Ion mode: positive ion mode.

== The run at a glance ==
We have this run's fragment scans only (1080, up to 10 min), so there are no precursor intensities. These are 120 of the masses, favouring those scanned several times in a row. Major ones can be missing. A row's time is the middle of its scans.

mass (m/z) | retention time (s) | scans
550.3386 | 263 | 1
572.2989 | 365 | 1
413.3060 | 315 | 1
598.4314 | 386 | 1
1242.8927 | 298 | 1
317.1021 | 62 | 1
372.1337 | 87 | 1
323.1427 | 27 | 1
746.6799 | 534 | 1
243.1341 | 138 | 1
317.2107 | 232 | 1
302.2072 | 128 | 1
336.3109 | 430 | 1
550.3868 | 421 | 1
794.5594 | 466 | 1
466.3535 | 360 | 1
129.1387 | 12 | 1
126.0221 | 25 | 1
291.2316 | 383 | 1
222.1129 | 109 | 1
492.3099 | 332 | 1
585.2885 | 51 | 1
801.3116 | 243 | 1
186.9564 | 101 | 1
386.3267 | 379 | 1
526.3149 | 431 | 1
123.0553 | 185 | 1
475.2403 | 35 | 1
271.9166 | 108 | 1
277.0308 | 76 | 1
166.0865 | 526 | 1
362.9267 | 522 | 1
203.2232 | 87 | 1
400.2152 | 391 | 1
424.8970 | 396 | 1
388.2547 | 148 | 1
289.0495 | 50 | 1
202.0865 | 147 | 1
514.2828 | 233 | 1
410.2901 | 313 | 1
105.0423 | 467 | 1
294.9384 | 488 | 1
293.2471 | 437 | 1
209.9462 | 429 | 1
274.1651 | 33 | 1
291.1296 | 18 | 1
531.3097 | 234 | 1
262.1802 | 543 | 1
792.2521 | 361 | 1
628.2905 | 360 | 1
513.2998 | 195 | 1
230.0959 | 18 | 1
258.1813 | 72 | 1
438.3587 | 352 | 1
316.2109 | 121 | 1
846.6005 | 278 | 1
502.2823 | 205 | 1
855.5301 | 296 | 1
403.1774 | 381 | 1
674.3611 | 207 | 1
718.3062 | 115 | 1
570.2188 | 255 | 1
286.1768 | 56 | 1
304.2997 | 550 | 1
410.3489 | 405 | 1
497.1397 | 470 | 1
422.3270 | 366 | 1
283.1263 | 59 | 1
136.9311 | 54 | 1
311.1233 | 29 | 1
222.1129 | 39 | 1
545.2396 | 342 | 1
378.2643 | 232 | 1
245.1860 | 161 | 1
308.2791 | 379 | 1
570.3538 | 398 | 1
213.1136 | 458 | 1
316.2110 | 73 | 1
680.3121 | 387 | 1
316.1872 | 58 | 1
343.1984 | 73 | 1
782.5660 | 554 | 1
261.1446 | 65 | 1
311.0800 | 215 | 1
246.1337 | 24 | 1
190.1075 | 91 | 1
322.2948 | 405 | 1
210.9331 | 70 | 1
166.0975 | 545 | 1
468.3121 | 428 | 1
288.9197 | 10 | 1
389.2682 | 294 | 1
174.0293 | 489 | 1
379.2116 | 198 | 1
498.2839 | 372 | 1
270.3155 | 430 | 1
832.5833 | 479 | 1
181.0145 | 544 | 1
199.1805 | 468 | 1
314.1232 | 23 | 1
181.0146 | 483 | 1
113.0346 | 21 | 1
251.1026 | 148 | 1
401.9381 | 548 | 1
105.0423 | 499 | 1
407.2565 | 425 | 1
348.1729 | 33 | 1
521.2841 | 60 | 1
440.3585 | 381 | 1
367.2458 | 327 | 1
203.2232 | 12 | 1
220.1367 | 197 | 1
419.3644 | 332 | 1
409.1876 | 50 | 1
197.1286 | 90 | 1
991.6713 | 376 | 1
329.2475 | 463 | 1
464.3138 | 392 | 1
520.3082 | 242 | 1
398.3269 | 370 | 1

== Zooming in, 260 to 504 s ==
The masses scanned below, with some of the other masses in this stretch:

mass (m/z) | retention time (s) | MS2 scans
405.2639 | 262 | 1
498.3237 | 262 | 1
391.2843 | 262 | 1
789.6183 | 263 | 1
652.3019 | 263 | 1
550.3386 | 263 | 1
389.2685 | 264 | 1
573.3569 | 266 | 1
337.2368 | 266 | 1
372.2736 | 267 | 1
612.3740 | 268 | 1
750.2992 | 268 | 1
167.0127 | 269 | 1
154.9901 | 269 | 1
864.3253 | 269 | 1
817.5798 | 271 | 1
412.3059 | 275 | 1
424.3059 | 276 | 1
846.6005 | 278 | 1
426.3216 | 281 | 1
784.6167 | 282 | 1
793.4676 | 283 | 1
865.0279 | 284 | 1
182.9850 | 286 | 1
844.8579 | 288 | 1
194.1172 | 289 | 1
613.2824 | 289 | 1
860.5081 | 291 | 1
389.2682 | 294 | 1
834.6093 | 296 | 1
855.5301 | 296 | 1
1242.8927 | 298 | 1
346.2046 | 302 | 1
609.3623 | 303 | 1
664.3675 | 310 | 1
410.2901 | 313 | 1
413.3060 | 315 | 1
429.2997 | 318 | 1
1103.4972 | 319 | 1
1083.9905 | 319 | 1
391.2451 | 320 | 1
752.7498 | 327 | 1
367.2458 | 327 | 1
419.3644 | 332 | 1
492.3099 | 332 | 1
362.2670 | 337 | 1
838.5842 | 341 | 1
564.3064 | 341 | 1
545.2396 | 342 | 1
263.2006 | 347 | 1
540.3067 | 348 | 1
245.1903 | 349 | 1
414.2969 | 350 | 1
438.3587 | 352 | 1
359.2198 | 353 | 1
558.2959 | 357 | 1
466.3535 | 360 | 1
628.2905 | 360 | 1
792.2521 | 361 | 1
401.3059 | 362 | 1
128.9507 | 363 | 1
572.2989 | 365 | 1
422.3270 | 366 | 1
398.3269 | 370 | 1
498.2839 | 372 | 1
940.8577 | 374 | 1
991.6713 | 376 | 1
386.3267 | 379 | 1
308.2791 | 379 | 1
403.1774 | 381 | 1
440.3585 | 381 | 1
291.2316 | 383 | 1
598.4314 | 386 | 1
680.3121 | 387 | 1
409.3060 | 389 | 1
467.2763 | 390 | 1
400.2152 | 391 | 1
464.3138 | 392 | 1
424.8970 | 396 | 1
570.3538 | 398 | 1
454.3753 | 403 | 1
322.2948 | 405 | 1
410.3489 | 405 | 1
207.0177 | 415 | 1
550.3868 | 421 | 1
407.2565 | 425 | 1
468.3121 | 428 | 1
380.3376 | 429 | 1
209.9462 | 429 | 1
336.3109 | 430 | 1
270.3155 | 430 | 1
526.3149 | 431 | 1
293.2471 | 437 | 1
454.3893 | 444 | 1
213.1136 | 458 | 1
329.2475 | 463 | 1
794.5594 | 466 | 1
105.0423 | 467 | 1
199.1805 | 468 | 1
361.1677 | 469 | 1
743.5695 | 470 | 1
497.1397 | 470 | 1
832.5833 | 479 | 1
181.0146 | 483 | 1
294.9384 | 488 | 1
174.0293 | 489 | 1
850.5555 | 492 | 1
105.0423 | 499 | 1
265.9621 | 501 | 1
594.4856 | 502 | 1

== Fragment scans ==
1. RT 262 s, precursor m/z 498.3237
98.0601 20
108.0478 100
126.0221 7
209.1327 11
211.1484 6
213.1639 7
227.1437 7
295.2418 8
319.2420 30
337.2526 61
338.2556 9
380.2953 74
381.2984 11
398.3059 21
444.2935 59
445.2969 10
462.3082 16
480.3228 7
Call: Tentatively CC(CCC(=O)NCCS(C)=O)C1CCC2C3C(O)CC4CC(O)CCC4(C)C3CC(O)C12C (C27H47NO5S, [M+H]+). Likely class: Steroids and steroid derivatives.
Ranked candidates for C27H47NO5S [M+H]+: CC(CCC(=O)NCCS(C)=O)C1CCC2C3C(O)CC4CC(O)CCC4(C)C3CC(O)C12C 0.57 | none of these 0.43
Assigned peaks: 98.0601: C5H8NO+ | 108.0478: C3H10NOS+ | 126.0221: C2H8NO3S+ | 209.1327: C16H17+ | 211.1484: C16H19+ | 213.1639: C16H21+ | 227.1437: C16H19O+ | 319.2420: C24H31+ | 337.2526: C24H33O+ | 380.2953: C26H38NO+ | 398.3059: C26H40NO2+ | 444.2935: C27H42NO2S+

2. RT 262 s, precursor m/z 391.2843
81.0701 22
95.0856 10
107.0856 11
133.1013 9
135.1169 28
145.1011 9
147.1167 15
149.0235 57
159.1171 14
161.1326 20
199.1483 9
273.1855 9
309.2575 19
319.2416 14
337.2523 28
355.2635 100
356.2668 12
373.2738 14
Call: [M+H]+ of C24H38O4; probably 12-Ketolithocholic acid, CC(CCC(=O)O)C1CCC2C3CCC4CC(O)CCC4(C)C3CC(=O)C12C or a near isomer. Likely class: Steroids and steroid derivatives.
Ranked candidates for C24H38O4 [M+H]+: 12-Ketolithocholic acid, CC(CCC(=O)O)C1CCC2C3CCC4CC(O)CCC4(C)C3CC(=O)C12C 0.28 | 3beta-Hydroxy-11-oxo-5beta-cholan-24-oic Acid, CC(CCC(=O)O)C1CCC2C3CCC4CC(O)CCC4(C)C3C(=O)CC12C 0.12 | 3alpha,7beta-Dihydroxy-5beta-chol-22-en-24-oic Acid, CC(C=CC(=O)O)C1CCC2C3C(O)CC4CC(O)CCC4(C)C3CCC12C 0.06 | 7beta-Hydroxy-12-oxo-5beta-cholan-24-oic Acid, CC(CCC(=O)O)C1CCC2C3C(O)CC4CCCCC4(C)C3CC(=O)C12C 0.05 | none of these 0.49
Assigned peaks: 81.0701: C6H9+ | 95.0856: C7H11+ | 107.0856: C8H11+ | 133.1013: C10H13+ | 135.1169: C10H15+ | 145.1011: C11H13+ | 147.1167: C11H15+ | 149.0235: C8H5O3+ | 159.1171: C12H15+ | 161.1326: C12H17+ | 199.1483: C15H19+ | 273.1855: C18H25O2+ | 309.2575: C23H33+ | 319.2416: C24H31+ | 337.2523: C24H33O+ | 355.2635: C24H35O2+ | 373.2738: C24H37O3+

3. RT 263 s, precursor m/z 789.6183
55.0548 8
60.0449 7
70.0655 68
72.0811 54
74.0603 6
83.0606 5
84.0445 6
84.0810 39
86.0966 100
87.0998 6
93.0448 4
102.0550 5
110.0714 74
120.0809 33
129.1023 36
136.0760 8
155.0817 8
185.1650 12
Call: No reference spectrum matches. No formula scored well. Small ions: 155.0817 C7H11N2O2+, 136.0760 C8H10NO+, 129.1023 C6H13N2O+, 120.0809 C8H10N+, 110.0714 C5H8N3+, 86.0966 C5H12N+, 84.0810 C5H10N+, 84.0445 C4H6NO+, 74.0603 C3H8NO+, 72.0811 C4H10N+, 70.0655 C4H8N+, 60.0449 C2H6NO+, 55.0548 C4H7+. Possible markers: 120.0809 (phenylalanine immonium), 110.0714 (histidine immonium), 86.0966 (leucine or isoleucine immonium).

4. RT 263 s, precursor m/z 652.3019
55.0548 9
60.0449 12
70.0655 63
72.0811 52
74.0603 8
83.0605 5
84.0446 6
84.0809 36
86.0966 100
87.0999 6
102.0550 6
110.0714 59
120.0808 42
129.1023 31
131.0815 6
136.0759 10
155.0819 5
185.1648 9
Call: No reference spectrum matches. Tentative formulas, best first: C38H42N3O7+, score 0.08. Small ions: 136.0759 C8H10NO+, 131.0815 C5H11N2O2+, 129.1023 C6H13N2O+, 120.0808 C8H10N+, 110.0714 C5H8N3+, 102.0550 C4H8NO2+, 86.0966 C5H12N+, 84.0809 C5H10N+, 84.0446 C4H6NO+, 74.0603 C3H8NO+, 72.0811 C4H10N+, 70.0655 C4H8N+, 60.0449 C2H6NO+, 55.0548 C4H7+. Possible markers: 120.0808 (phenylalanine immonium), 110.0714 (histidine immonium), 86.0966 (leucine or isoleucine immonium).

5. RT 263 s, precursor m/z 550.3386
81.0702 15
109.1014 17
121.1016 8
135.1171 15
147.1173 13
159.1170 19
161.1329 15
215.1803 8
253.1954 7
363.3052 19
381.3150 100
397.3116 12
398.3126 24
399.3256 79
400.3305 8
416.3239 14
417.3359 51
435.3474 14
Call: Ion formula C27H52NO8S+; adduct and structure open.

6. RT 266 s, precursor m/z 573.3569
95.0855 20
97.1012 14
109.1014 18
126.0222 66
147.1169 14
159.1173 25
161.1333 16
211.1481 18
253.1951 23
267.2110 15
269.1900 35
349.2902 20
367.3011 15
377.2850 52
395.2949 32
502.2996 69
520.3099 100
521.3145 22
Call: Ion C29H53N2O7S+, likely [M+NH4]+ of C29H49NO7S; structure open. Likely class: Steroids and steroid derivatives.
Assigned peaks: 95.0855: C7H11+ | 97.1012: C7H13+ | 109.1014: C8H13+ | 126.0222: C2H8NO3S+ | 147.1169: C11H15+ | 159.1173: C12H15+ | 161.1333: C12H17+ | 211.1481: C16H19+ | 253.1951: C19H25+ | 267.2110: C20H27+ | 269.1900: C19H25O+ | 367.3011: C26H39O+ | 502.2996: C29H44NO4S+ | 520.3099: C29H46NO5S+

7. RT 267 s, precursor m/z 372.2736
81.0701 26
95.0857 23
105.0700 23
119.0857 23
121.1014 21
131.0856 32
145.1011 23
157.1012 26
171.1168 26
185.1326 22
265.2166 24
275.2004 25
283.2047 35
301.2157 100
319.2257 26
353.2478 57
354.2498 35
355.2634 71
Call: [M+NH4]+ of C20H34O5; probably dinoprost, CCCCCC(O)C=CC1C(O)CC(O)C1CC=CCCCC(=O)O or a near isomer. Likely class: Fatty Acyls.
Ranked candidates for C20H34O5 [M+NH4]+: dinoprost, CCCCCC(O)C=CC1C(O)CC(O)C1CC=CCCCC(=O)O 0.41 | CCCCCC(O)C=CC1CC(O)CC1(O)CC=CCCCC(=O)O 0.11 | 5-F2c-IsoP, CCCCCC=CCC1C(O)CC(O)C1C=CC(O)CCCC(=O)O 0.10 | CCCCC=CCC1C(O)CC(O)C1C=CC(O)CCCCC(=O)O 0.05 | none of these 0.33
Assigned peaks: 81.0701: C6H9+ | 95.0857: C7H11+ | 105.0700: C8H9+ | 119.0857: C9H11+ | 121.1014: C9H13+ | 131.0856: C10H11+ | 145.1011: C11H13+ | 157.1012: C12H13+ | 171.1168: C13H15+ | 185.1326: C14H17+ | 265.2166: C17H29O2+ | 275.2004: C18H27O2+ | 283.2047: C20H27O+ | 301.2157: C20H29O2+

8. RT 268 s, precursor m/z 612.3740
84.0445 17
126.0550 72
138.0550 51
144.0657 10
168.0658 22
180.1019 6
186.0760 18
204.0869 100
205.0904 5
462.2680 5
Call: Ion C32H54NO10+, likely [M+H]+ of C32H53NO10; structure open. Likely class: Steroids and steroid derivatives.
Ranked candidates for C32H53NO10 [M+H]+: CC(=O)NC1C(OC2CCC3(C)C(C2)C(O)C(O)C2C4CCC(C(C)CCC(=O)O)C4(C)CCC23)OC(CO)C(O)C1O 0.17 | CC(=O)NC1C(OC2CCC3(C)C(C2)CC(O)C2C3CC(O)C3(C)C(C(C)CCC(=O)O)CCC23)OC(CO)C(O)C1O 0.11 | CC(=O)NC1C(OC2C(O)C3C4CCC(C(C)CCC(=O)O)C4(C)CCC3C3(C)CCC(O)CC23)OC(CO)C(O)C1O (in silico) 0.06 | none of these 0.66
Assigned peaks: 84.0445: C4H6NO+ | 126.0550: C6H8NO2+ | 138.0550: C7H8NO2+ | 144.0657: C6H10NO3+ | 168.0658: C8H10NO3+ | 180.1019: C10H14NO2+ | 186.0760: C8H12NO4+ | 204.0869: C8H14NO5+

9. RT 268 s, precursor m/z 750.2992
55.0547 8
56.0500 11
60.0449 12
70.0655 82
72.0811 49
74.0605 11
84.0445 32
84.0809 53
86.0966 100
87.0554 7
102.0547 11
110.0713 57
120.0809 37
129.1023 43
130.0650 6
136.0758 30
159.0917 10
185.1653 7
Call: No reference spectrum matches. No formula scored well. Small ions: 159.0917 C10H11N2+, 136.0758 C8H10NO+, 130.0650 C9H8N+, 129.1023 C6H13N2O+, 120.0809 C8H10N+, 110.0713 C5H8N3+, 102.0547 C4H8NO2+, 87.0554 C3H7N2O+, 86.0966 C5H12N+, 84.0809 C5H10N+, 84.0445 C4H6NO+, 74.0605 C3H8NO+, 72.0811 C4H10N+, 70.0655 C4H8N+, 60.0449 C2H6NO+, 56.0500 C3H6N+, 55.0547 C4H7+. Possible markers: 136.0758 (tyrosine immonium), 120.0809 (phenylalanine immonium), 110.0713 (histidine immonium).

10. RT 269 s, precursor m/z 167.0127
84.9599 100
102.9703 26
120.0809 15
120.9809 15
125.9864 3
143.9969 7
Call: Reads as calcium adduct ion (CaC5H7N2O2+).

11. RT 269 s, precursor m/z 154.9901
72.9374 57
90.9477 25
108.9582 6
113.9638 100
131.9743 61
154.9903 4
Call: Likely inorganic or metal-containing ion.

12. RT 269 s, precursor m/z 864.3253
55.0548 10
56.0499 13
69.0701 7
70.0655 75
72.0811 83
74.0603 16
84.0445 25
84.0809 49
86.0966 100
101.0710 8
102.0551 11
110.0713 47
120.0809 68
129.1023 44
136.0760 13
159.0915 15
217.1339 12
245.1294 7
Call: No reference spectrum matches. No formula scored well. Small ions: 159.0915 C10H11N2+, 136.0760 C8H10NO+, 129.1023 C6H13N2O+, 120.0809 C8H10N+, 110.0713 C5H8N3+, 102.0551 C4H8NO2+, 101.0710 C4H9N2O+, 86.0966 C5H12N+, 84.0809 C5H10N+, 84.0445 C4H6NO+, 74.0603 C3H8NO+, 72.0811 C4H10N+, 70.0655 C4H8N+, 69.0701 C5H9+, 56.0499 C3H6N+, 55.0548 C4H7+. Possible markers: 159.0915 (tryptophan immonium), 120.0809 (phenylalanine immonium), 110.0713 (histidine immonium).

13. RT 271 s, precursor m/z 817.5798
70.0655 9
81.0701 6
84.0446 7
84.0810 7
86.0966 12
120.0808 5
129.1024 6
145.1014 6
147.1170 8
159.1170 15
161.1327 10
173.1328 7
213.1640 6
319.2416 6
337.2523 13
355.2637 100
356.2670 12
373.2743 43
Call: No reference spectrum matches. No formula scored well. Small ions: 173.1328 C13H17+, 161.1327 C12H17+, 159.1170 C12H15+, 147.1170 C11H15+, 145.1014 C11H13+, 129.1024 C6H13N2O+, 120.0808 C8H10N+, 86.0966 C5H12N+, 84.0810 C5H10N+, 84.0446 C4H6NO+, 81.0701 C6H9+, 70.0655 C4H8N+.

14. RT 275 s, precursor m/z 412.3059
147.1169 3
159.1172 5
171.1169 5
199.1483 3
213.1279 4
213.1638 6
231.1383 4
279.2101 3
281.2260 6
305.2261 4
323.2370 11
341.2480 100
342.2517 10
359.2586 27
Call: Tentatively Norcholic acid, CC(CC(=O)O)C1CCC2C3C(O)CC4CC(O)CCC4(C)C3CC(O)C12C (C23H38O5, [M+NH4]+). Likely class: Steroids and steroid derivatives.
Ranked candidates for C23H38O5 [M+NH4]+: Norcholic acid, CC(CC(=O)O)C1CCC2C3C(O)CC4CC(O)CCC4(C)C3CC(O)C12C 0.53 | CC(CCC(=O)O)C1CCC2C1C(O)CC1C2C(O)CC2CC(O)CCC21C 0.08 | CC(CCC(=O)O)C1CCC2C3C(O)CC4CC(O)CCC4C3CC(O)C12C 0.05 | Noravicholic acid, CC(CC(=O)O)C1C(O)CC2C3C(O)CC4CC(O)CCC4(C)C3CCC21C 0.04 | CC(CCC(=O)O)C1C(O)CC2C1CCC1C2C(O)CC2CC(O)CCC21C 0.04 | none of these 0.26
Assigned peaks: 159.1172: C12H15+ | 171.1169: C13H15+ | 213.1279: C15H17O+ | 213.1638: C16H21+ | 281.2260: C21H29+ | 323.2370: C23H31O+ | 341.2480: C23H33O2+ | 359.2586: C23H35O3+

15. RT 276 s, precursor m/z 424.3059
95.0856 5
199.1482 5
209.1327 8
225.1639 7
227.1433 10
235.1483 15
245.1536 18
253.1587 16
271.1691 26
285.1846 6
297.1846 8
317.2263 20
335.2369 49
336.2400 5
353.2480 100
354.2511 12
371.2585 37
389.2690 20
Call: Tentatively 7-Ketodeoxycholic acid, CC(CCC(=O)O)C1CCC2C3C(=O)CC4CC(O)CCC4(C)C3CC(O)C12C (C24H38O5, [M+NH4]+). Likely class: Steroids and steroid derivatives.
Ranked candidates for C24H38O5 [M+NH4]+: 7-Ketodeoxycholic acid, CC(CCC(=O)O)C1CCC2C3C(=O)CC4CC(O)CCC4(C)C3CC(O)C12C 0.67 | none of these 0.33
Assigned peaks: 95.0856: C7H11+ | 199.1482: C15H19+ | 209.1327: C16H17+ | 225.1639: C17H21+ | 227.1433: C16H19O+ | 335.2369: C24H31O+ | 353.2480: C24H33O2+ | 371.2585: C24H35O3+ | 389.2690: C24H37O4+

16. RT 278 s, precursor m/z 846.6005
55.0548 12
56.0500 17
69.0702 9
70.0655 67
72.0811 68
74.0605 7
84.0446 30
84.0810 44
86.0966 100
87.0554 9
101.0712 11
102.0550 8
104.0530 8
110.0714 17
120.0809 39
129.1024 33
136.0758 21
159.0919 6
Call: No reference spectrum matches. No formula scored well. Small ions: 159.0919 C10H11N2+, 136.0758 C8H10NO+, 129.1024 C6H13N2O+, 120.0809 C8H10N+, 110.0714 C5H8N3+, 102.0550 C4H8NO2+, 101.0712 C4H9N2O+, 87.0554 C3H7N2O+, 86.0966 C5H12N+, 84.0810 C5H10N+, 84.0446 C4H6NO+, 74.0605 C3H8NO+, 72.0811 C4H10N+, 70.0655 C4H8N+, 69.0702 C5H9+, 56.0500 C3H6N+, 55.0548 C4H7+. Possible markers: 136.0758 (tyrosine immonium), 120.0809 (phenylalanine immonium), 110.0714 (histidine immonium).

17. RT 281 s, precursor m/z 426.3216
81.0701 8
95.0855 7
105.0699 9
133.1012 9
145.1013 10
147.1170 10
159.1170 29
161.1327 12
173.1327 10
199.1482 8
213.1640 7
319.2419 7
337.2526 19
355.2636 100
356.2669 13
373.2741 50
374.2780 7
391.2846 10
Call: Likely Muricholic acid, CC(CCC(=O)O)C1CCC2C3C(O)C(O)C4CC(O)CCC4(C)C3CCC12C (C24H40O5, [M+NH4]+). Likely class: Steroids and steroid derivatives.
Ranked candidates for C24H40O5 [M+NH4]+: Muricholic acid, CC(CCC(=O)O)C1CCC2C3C(O)C(O)C4CC(O)CCC4(C)C3CCC12C 0.73 | CC(CCC(=O)O)C1CCC2C3C(O)CC4CC(O)CCC4(C)C3C(O)CC12C 0.05 | none of these 0.22
Assigned peaks: 81.0701: C6H9+ | 95.0855: C7H11+ | 105.0699: C8H9+ | 133.1012: C10H13+ | 145.1013: C11H13+ | 147.1170: C11H15+ | 159.1170: C12H15+ | 161.1327: C12H17+ | 173.1327: C13H17+ | 199.1482: C15H19+ | 213.1640: C16H21+ | 337.2526: C24H33O+ | 355.2636: C24H35O2+ | 373.2741: C24H37O3+ | 391.2846: C24H39O4+

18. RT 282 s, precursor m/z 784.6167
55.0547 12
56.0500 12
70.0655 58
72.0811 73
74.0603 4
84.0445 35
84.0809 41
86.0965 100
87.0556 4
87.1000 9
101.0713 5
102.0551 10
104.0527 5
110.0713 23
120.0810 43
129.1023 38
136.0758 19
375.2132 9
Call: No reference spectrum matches. No formula scored well. Small ions: 136.0758 C8H10NO+, 129.1023 C6H13N2O+, 120.0810 C8H10N+, 110.0713 C5H8N3+, 102.0551 C4H8NO2+, 101.0713 C4H9N2O+, 86.0965 C5H12N+, 84.0809 C5H10N+, 84.0445 C4H6NO+, 72.0811 C4H10N+, 70.0655 C4H8N+, 56.0500 C3H6N+, 55.0547 C4H7+. Possible markers: 136.0758 (tyrosine immonium), 120.0810 (phenylalanine immonium), 110.0713 (histidine immonium).

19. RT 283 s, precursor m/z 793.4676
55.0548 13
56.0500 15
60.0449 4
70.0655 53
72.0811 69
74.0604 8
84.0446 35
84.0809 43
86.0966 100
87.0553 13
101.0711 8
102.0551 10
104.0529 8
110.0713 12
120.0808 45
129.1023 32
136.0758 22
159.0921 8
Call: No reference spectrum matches. No formula scored well. Small ions: 159.0921 C10H11N2+, 136.0758 C8H10NO+, 129.1023 C6H13N2O+, 120.0808 C8H10N+, 110.0713 C5H8N3+, 102.0551 C4H8NO2+, 101.0711 C4H9N2O+, 87.0553 C3H7N2O+, 86.0966 C5H12N+, 84.0809 C5H10N+, 84.0446 C4H6NO+, 74.0604 C3H8NO+, 72.0811 C4H10N+, 70.0655 C4H8N+, 56.0500 C3H6N+, 55.0548 C4H7+. Possible markers: 136.0758 (tyrosine immonium), 120.0808 (phenylalanine immonium), 86.0966 (leucine or isoleucine immonium).

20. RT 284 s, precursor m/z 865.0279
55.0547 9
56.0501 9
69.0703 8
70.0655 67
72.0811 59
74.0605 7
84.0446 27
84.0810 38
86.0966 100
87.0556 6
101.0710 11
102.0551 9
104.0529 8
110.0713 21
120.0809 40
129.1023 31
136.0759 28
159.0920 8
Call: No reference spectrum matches. No formula scored well. Small ions: 159.0920 C10H11N2+, 136.0759 C8H10NO+, 129.1023 C6H13N2O+, 120.0809 C8H10N+, 110.0713 C5H8N3+, 102.0551 C4H8NO2+, 101.0710 C4H9N2O+, 87.0556 C3H7N2O+, 86.0966 C5H12N+, 84.0810 C5H10N+, 84.0446 C4H6NO+, 74.0605 C3H8NO+, 72.0811 C4H10N+, 70.0655 C4H8N+, 69.0703 C5H9+, 56.0501 C3H6N+, 55.0547 C4H7+. Possible markers: 136.0759 (tyrosine immonium), 120.0809 (phenylalanine immonium), 110.0713 (histidine immonium).

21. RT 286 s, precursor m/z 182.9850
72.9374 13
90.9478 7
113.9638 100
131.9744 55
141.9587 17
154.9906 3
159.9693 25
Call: Likely inorganic or metal-containing ion.

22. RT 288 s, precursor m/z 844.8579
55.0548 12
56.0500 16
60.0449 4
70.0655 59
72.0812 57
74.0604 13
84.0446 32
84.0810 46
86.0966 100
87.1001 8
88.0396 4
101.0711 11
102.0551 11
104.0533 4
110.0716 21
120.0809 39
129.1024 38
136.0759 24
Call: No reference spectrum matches. No formula scored well. Small ions: 136.0759 C8H10NO+, 129.1024 C6H13N2O+, 120.0809 C8H10N+, 110.0716 C5H8N3+, 102.0551 C4H8NO2+, 101.0711 C4H9N2O+, 86.0966 C5H12N+, 84.0810 C5H10N+, 84.0446 C4H6NO+, 74.0604 C3H8NO+, 72.0812 C4H10N+, 70.0655 C4H8N+, 56.0500 C3H6N+, 55.0548 C4H7+. Possible markers: 136.0759 (tyrosine immonium), 120.0809 (phenylalanine immonium), 110.0716 (histidine immonium).

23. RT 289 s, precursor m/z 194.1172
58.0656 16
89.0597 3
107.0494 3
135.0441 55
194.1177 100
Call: Tentatively (4-carboxyphenyl)methyl-trimethylazanium, C[N+](C)(C)Cc1ccc(C(=O)O)cc1 (C11H16NO2, [M]+).
Ranked candidates for C11H16NO2 [M]+: (4-carboxyphenyl)methyl-trimethylazanium, C[N+](C)(C)Cc1ccc(C(=O)O)cc1 0.58 | (3-carboxyphenyl)methyl-trimethylazanium, C[N+](C)(C)Cc1cccc(C(=O)O)c1 0.06 | none of these 0.36
Assigned peaks: 58.0656: C3H8N+ | 107.0494: C7H7O+ | 135.0441: C8H7O2+ | 194.1177: precursor

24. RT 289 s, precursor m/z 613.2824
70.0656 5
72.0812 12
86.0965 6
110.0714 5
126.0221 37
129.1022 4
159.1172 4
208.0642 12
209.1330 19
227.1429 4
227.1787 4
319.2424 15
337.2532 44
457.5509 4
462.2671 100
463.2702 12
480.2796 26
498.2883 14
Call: Tentatively 3-Sulfocholyltaurine, CC(CCC(=O)NCCS(=O)(=O)O)C1CCC2C3C(O)CC4CC(OS(=O)(=O)O)CCC4(C)C3CC(O)C12C or a related isomer (C26H45NO10S2, [M+NH4]+). Likely class: Steroids and steroid derivatives.
Ranked candidates for C26H45NO10S2 [M+NH4]+: 3-Sulfocholyltaurine, CC(CCC(=O)NCCS(=O)(=O)O)C1CCC2C3C(O)CC4CC(OS(=O)(=O)O)CCC4(C)C3CC(O)C12C 0.28 | CC(CCC(=O)NCCS(=O)(=O)O)C1CCC2C3C(OS(=O)(=O)O)CC4CC(O)CCC4(C)C3CC(O)C12C 0.14 | CC(CCC(=O)NCCS(=O)(=O)O)C1CCC2C3C(O)CC4CC(O)CCC4(C)C3CC(OS(=O)(=O)O)C12C (in silico) 0.03 | none of these 0.55
Assigned peaks: 70.0656: C4H8N+ | 72.0812: C4H10N+ | 86.0965: C5H12N+ | 126.0221: C2H8NO3S+ | 159.1172: C12H15+ | 208.0642: C7H14NO4S+ | 227.1429: C16H19O+

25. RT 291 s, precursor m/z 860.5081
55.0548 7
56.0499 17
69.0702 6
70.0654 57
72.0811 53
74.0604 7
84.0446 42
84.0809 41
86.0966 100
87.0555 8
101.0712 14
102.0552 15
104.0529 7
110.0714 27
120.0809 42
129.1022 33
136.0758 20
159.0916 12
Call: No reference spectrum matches. No formula scored well. Small ions: 159.0916 C10H11N2+, 136.0758 C8H10NO+, 120.0809 C8H10N+, 110.0714 C5H8N3+, 102.0552 C4H8NO2+, 101.0712 C4H9N2O+, 87.0555 C3H7N2O+, 86.0966 C5H12N+, 84.0809 C5H10N+, 84.0446 C4H6NO+, 74.0604 C3H8NO+, 72.0811 C4H10N+, 70.0654 C4H8N+, 69.0702 C5H9+, 56.0499 C3H6N+, 55.0548 C4H7+. Possible markers: 136.0758 (tyrosine immonium), 120.0809 (phenylalanine immonium), 110.0714 (histidine immonium).

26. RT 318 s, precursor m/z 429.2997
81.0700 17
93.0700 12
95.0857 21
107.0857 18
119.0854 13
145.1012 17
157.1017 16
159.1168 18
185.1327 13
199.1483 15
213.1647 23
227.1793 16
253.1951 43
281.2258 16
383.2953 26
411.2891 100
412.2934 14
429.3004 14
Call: Level 3: related to the [M+H-2H2O]+ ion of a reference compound, COC(=O)C(C)=CCCC(C)C1CCC2C3C(O)CC4CC(O)CCC4(C)C3CC(O)C12C, with +O -CH2 (+1.9793 Da). 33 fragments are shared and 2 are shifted. That gives C27H41O4+. The link is tentative.
Assigned peaks: 95.0857: C7H11+ | 107.0857: C8H11+ | 119.0854: C9H11+ | 145.1012: C11H13+ | 157.1017: C12H13+ | 159.1168: C12H15+ | 185.1327: C14H17+ | 199.1483: C15H19+ | 213.1647: C16H21+ | 227.1793: C17H23+ | 253.1951: C19H25+ | 411.2891: C27H39O3+ | 429.3004: precursor

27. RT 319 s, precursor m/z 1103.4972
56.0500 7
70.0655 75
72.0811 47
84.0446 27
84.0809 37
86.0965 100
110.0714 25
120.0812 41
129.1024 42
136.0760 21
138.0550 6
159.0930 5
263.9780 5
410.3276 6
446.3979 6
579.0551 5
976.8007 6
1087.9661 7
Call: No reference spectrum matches. No formula scored well. Small ions: 138.0550 C7H8NO2+, 136.0760 C8H10NO+, 129.1024 C6H13N2O+, 120.0812 C8H10N+, 110.0714 C5H8N3+, 86.0965 C5H12N+, 84.0809 C5H10N+, 84.0446 C4H6NO+, 72.0811 C4H10N+, 70.0655 C4H8N+, 56.0500 C3H6N+. Possible markers: 136.0760 (tyrosine immonium), 120.0812 (phenylalanine immonium), 110.0714 (histidine immonium).

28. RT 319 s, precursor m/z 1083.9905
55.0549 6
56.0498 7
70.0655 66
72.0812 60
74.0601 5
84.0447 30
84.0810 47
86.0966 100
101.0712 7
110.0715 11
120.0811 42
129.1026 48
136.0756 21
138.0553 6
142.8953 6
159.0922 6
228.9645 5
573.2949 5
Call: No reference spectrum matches. No formula scored well. Small ions: 159.0922 C10H11N2+, 138.0553 C7H8NO2+, 129.1026 C6H13N2O+, 120.0811 C8H10N+, 110.0715 C5H8N3+, 101.0712 C4H9N2O+, 86.0966 C5H12N+, 84.0810 C5H10N+, 84.0447 C4H6NO+, 74.0601 C3H8NO+, 72.0812 C4H10N+, 70.0655 C4H8N+, 56.0498 C3H6N+, 55.0549 C4H7+. Possible markers: 120.0811 (phenylalanine immonium), 86.0966 (leucine or isoleucine immonium), 84.0810 (lysine or pipecolate immonium).

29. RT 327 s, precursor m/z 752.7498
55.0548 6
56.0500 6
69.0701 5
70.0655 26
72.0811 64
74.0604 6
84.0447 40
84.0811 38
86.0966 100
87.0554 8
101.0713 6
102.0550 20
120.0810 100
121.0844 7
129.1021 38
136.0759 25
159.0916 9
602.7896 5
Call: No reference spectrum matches. Tentative formulas, best first: C48H98NO4+, score 0.75. Assuming C48H98NO4+: assigned ions: 69.0701 C5H9+, 55.0548 C4H7+.

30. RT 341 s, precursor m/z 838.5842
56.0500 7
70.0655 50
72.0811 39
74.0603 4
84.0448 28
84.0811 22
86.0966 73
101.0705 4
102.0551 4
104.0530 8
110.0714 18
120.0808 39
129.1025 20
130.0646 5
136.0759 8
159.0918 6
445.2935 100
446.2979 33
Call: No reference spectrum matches. No formula scored well. Small ions: 159.0918 C10H11N2+, 136.0759 C8H10NO+, 129.1025 C6H13N2O+, 120.0808 C8H10N+, 110.0714 C5H8N3+, 86.0966 C5H12N+, 84.0811 C5H10N+, 84.0448 C4H6NO+, 72.0811 C4H10N+, 70.0655 C4H8N+, 56.0500 C3H6N+. Possible markers: 120.0808 (phenylalanine immonium), 110.0714 (histidine immonium), 86.0966 (leucine or isoleucine immonium).

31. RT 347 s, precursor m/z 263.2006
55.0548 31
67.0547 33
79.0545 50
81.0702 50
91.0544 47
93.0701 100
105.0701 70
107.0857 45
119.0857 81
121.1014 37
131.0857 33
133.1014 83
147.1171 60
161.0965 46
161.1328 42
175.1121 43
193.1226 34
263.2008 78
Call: Tentatively the lipid FA 17:3;O (C17H28O3, [M+H-H2O]+).
Assigned peaks: 55.0548: C4H7+ | 67.0547: C5H7+ | 79.0545: C6H7+ | 81.0702: C6H9+ | 91.0544: C7H7+ | 93.0701: C7H9+ | 105.0701: C8H9+ | 107.0857: C8H11+ | 119.0857: C9H11+ | 121.1014: C9H13+ | 131.0857: C10H11+ | 133.1014: C10H13+ | 147.1171: C11H15+ | 161.0965: C11H13O+ | 161.1328: C12H17+ | 175.1121: C12H15O+ | 193.1226: C12H17O2+ | 263.2008: precursor

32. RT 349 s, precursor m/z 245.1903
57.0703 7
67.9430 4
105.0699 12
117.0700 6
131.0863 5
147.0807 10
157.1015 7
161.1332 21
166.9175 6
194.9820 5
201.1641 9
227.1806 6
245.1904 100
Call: Elutes with scan 31, and the two masses fit one molecule, C17H28O3, as [M+H-H2O]+ there and [M+H-2H2O]+ here. So this ion is probably C17H25O+.
Assigned peaks: 57.0703: C4H9+ | 105.0699: C8H9+ | 117.0700: C9H9+ | 131.0863: C10H11+ | 147.0807: C10H11O+ | 157.1015: C12H13+ | 161.1332: C12H17+ | 201.1641: C15H21+ | 227.1806: C17H23+ | 245.1904: precursor

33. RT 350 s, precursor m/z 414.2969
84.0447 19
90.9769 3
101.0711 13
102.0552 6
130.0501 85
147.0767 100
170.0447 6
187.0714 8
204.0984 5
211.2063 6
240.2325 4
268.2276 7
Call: Ion C21H40N3O5+, likely [M+H]+ of C21H39N3O5; structure open. Likely class: Carboxylic acids and derivatives.
Ranked candidates for C21H39N3O5 [M+H]+: CCCCCCCCCCCCCC(=O)NC(CCC(N)=O)C(=O)NCC(=O)O (in silico) 0.09 | CCCCCCCCCCCCCC(=O)NCC(=O)NC(CCC(N)=O)C(=O)O (in silico) 0.08 | none of these 0.83
Assigned peaks: 84.0447: C4H6NO+ | 101.0711: C4H9N2O+ | 102.0552: C4H8NO2+ | 130.0501: C5H8NO3+ | 147.0767: C5H11N2O3+ | 170.0447: C7H8NO4+ | 187.0714: C7H11N2O4+ | 204.0984: C7H14N3O4+ | 211.2063: C14H27O+ | 240.2325: C15H30NO+ | 268.2276: C16H30NO2+

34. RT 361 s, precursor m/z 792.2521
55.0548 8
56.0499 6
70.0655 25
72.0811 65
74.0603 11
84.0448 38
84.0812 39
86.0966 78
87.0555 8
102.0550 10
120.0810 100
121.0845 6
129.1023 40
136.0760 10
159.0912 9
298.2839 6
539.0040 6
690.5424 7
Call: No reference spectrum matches. No formula scored well. Small ions: 159.0912 C10H11N2+, 136.0760 C8H10NO+, 129.1023 C6H13N2O+, 120.0810 C8H10N+, 102.0550 C4H8NO2+, 87.0555 C3H7N2O+, 86.0966 C5H12N+, 84.0812 C5H10N+, 84.0448 C4H6NO+, 74.0603 C3H8NO+, 72.0811 C4H10N+, 70.0655 C4H8N+, 56.0499 C3H6N+, 55.0548 C4H7+. Possible markers: 120.0810 (phenylalanine immonium), 86.0966 (leucine or isoleucine immonium), 84.0812 (lysine or pipecolate immonium).

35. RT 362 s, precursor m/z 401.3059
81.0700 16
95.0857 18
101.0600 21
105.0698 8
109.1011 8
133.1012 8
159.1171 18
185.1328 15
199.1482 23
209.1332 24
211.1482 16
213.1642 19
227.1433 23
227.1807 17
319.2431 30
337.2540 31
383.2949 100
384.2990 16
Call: Tentatively CCOC(=O)CCC(C)C1CCC2C3C(O)CC4CC(O)CCC4(C)C3CC(O)C12C (C26H44O5, [M+H-2H2O]+). Likely class: Steroids and steroid derivatives.
Ranked candidates for C26H44O5 [M+H-2H2O]+: CCOC(=O)CCC(C)C1CCC2C3C(O)CC4CC(O)CCC4(C)C3CC(O)C12C 0.67 | Dihomocholic acid, CC(CCCCC(=O)O)C1CCC2C3C(O)CC4CC(O)CCC4(C)C3CC(O)C12C 0.03 | none of these 0.30
Assigned peaks: 81.0700: C6H9+ | 95.0857: C7H11+ | 101.0600: C5H9O2+ | 105.0698: C8H9+ | 109.1011: C8H13+ | 133.1012: C10H13+ | 159.1171: C12H15+ | 185.1328: C14H17+ | 199.1482: C15H19+ | 209.1332: C16H17+ | 211.1482: C16H19+ | 213.1642: C16H21+ | 227.1433: C16H19O+ | 227.1807: C17H23+ | 319.2431: C24H31+ | 337.2540: C24H33O+ | 383.2949: C26H39O2+

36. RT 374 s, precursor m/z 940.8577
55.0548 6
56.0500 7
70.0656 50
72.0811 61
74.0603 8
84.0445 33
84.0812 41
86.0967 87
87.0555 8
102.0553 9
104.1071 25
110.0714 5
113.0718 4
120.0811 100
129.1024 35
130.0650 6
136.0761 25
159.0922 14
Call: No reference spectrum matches. No formula scored well. Small ions: 159.0922 C10H11N2+, 136.0761 C8H10NO+, 130.0650 C9H8N+, 129.1024 C6H13N2O+, 120.0811 C8H10N+, 110.0714 C5H8N3+, 104.1071 C5H14NO+, 102.0553 C4H8NO2+, 87.0555 C3H7N2O+, 86.0967 C5H12N+, 84.0812 C5H10N+, 84.0445 C4H6NO+, 74.0603 C3H8NO+, 72.0811 C4H10N+, 70.0656 C4H8N+, 56.0500 C3H6N+, 55.0548 C4H7+. Possible markers: 136.0761 (tyrosine immonium), 120.0811 (phenylalanine immonium), 104.1071 (choline).

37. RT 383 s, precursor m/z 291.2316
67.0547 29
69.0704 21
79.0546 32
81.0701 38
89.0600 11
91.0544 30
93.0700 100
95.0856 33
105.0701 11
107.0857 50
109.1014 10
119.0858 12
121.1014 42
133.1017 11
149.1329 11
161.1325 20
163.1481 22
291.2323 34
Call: Ion formula C19H31O2+; adduct and structure open. Likely class: Fatty Acyls.
Assigned peaks: 67.0547: C5H7+ | 69.0704: C5H9+ | 79.0546: C6H7+ | 81.0701: C6H9+ | 91.0544: C7H7+ | 93.0700: C7H9+ | 95.0856: C7H11+ | 105.0701: C8H9+ | 107.0857: C8H11+ | 109.1014: C8H13+ | 119.0858: C9H11+ | 121.1014: C9H13+ | 133.1017: C10H13+ | 149.1329: C11H17+ | 161.1325: C12H17+ | 163.1481: C12H19+ | 291.2323: precursor

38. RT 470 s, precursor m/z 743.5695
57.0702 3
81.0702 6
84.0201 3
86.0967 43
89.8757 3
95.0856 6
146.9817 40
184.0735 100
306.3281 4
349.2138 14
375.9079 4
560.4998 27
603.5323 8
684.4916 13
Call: Ion formula C39H81N2NaO7P+; adduct and structure open.
Assigned peaks: 81.0702: C6H9+ | 86.0967: C5H12N+ | 95.0856: C7H11+ | 146.9817: C2H5NaO4P+ | 560.4998: C34H67NNaO3+

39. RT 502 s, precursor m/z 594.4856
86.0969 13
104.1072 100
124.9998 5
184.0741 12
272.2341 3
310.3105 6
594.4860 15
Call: Ion formula C32H69NO6P+; adduct and structure open. Likely class: Glycerophospholipids.
Assigned peaks: 86.0969: C5H12N+ | 104.1072: C5H14NO+ | 124.9998: C2H6O4P+ | 184.0741: C5H15NO4P+ | 310.3105: C20H40NO+ | 594.4860: precursor

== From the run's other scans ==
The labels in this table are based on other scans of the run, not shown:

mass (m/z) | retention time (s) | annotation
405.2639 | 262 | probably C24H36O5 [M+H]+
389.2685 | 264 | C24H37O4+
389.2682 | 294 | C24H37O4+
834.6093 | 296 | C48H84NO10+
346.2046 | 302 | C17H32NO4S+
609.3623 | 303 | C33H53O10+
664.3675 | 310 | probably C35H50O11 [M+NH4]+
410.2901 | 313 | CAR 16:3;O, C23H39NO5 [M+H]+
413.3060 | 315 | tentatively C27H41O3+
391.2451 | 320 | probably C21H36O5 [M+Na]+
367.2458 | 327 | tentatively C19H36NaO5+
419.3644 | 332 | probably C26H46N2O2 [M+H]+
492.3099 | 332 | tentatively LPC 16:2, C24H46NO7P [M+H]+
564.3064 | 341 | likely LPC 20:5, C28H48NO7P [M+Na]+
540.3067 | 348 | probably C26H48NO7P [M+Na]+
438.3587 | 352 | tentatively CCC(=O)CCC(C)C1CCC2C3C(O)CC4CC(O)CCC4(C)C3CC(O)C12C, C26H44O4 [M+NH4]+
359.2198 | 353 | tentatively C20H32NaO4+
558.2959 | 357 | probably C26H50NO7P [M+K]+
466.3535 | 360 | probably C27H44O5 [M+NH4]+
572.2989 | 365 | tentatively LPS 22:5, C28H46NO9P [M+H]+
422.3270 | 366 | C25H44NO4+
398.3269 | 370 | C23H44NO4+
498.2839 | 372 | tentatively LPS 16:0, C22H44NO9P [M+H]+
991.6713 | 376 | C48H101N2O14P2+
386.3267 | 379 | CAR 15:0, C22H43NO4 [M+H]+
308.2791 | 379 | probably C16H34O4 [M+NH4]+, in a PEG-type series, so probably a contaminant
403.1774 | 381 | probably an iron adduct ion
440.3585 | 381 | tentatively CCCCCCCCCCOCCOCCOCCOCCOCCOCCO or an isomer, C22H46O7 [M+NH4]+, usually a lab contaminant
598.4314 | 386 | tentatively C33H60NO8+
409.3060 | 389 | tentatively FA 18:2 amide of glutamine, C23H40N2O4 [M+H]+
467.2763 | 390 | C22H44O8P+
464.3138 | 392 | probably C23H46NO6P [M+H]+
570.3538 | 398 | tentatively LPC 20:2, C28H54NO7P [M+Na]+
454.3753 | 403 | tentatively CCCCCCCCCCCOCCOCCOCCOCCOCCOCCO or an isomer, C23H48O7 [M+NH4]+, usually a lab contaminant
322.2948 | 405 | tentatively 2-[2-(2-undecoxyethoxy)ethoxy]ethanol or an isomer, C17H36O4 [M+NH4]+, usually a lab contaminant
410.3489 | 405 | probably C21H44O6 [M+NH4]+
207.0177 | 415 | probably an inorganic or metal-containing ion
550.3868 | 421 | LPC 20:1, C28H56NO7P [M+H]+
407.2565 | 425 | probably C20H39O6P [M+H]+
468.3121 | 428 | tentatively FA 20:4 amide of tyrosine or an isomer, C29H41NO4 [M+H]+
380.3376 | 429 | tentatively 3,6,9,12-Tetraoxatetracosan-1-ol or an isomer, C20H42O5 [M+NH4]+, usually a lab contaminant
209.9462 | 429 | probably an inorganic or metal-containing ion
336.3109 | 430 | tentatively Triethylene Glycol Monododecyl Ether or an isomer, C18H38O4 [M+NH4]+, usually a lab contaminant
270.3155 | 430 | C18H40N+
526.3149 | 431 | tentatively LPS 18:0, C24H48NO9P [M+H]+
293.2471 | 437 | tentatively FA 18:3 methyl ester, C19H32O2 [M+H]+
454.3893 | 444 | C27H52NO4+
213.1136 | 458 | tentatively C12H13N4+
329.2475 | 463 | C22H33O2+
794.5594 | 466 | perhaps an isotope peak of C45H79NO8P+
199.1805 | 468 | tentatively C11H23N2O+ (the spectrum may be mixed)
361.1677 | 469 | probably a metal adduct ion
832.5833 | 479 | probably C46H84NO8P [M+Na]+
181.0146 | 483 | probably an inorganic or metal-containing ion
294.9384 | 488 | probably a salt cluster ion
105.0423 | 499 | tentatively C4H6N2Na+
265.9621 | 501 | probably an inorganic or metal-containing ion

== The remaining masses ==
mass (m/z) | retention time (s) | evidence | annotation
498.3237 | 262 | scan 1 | tentatively CC(CCC(=O)NCCS(C)=O)C1CCC2C3C(O)CC4CC(O)CCC4(C)C3CC(O)C12C, C27H47NO5S [M+H]+
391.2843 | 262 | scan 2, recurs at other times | likely 12-Ketolithocholic acid or an isomer, C24H38O4 [M+H]+ (perhaps background, or a peak's tail)
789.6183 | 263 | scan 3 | unknown
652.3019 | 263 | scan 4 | unknown
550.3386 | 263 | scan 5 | probably C27H52NO8S+
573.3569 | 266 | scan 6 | probably C29H49NO7S [M+NH4]+
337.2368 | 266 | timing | probably [M+H-H2O]+ of the molecule that gives 372.2736 (likely dinoprost or an isomer)
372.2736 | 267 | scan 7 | likely dinoprost or an isomer, C20H34O5 [M+NH4]+
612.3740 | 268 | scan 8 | probably C32H53NO10 [M+H]+
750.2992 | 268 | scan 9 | unknown
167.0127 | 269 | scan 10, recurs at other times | probably a calcium adduct ion (perhaps background, or a peak's tail)
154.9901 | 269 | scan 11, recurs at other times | probably an inorganic or metal-containing ion (perhaps background, or a peak's tail)
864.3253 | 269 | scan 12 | unknown
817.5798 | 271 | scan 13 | unknown
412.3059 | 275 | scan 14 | tentatively Norcholic acid, C23H38O5 [M+NH4]+
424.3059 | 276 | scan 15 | tentatively 7-Ketodeoxycholic acid, C24H38O5 [M+NH4]+
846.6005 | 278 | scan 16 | unknown
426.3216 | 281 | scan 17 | likely Muricholic acid, C24H40O5 [M+NH4]+
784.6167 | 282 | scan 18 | unknown
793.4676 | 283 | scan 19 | unknown
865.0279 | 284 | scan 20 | unknown
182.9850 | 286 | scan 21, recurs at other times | probably an inorganic or metal-containing ion (perhaps background, or a peak's tail)
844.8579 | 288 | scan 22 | unknown
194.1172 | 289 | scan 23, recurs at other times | tentatively (4-carboxyphenyl)methyl-trimethylazanium, C11H16NO2 [M]+, usually a lab contaminant (perhaps background, or a peak's tail)
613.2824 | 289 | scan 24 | tentatively 3-Sulfocholyltaurine or an isomer, C26H45NO10S2 [M+NH4]+
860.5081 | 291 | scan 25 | unknown
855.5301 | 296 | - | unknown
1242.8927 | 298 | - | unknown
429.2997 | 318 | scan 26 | C27H41O4+
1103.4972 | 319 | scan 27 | unknown
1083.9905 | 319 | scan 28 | unknown
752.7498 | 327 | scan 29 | unknown
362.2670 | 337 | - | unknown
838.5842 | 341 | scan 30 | unknown
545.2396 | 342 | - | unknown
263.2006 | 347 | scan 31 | tentatively FA 17:3;O, C17H28O3 [M+H-H2O]+
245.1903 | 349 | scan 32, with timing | probably [M+H-2H2O]+ of the molecule that gives 263.2006 (tentatively FA 17:3;O)
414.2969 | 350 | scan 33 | probably C21H39N3O5 [M+H]+
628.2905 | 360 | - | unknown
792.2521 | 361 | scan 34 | unknown
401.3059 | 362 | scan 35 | tentatively CCOC(=O)CCC(C)C1CCC2C3C(O)CC4CC(O)CCC4(C)C3CC(O)C12C, C26H44O5 [M+H-2H2O]+
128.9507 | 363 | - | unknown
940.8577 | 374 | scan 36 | unknown
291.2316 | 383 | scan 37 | C19H31O2+
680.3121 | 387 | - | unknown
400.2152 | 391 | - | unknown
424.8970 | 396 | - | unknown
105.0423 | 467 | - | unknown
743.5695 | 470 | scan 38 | C39H81N2NaO7P+
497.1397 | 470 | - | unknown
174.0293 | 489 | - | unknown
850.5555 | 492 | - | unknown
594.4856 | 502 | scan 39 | C32H69NO6P+

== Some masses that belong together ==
- At 267 s, 2 masses probably come from one molecule, likely dinoprost or an isomer (C20H34O5): 372.2736 [M+NH4]+ and 337.2368 [M+H-H2O]+.
- At 347 s, 2 masses probably come from one molecule, tentatively FA 17:3;O (C17H28O3): 263.2006 [M+H-H2O]+ and 245.1903 [M+H-2H2O]+.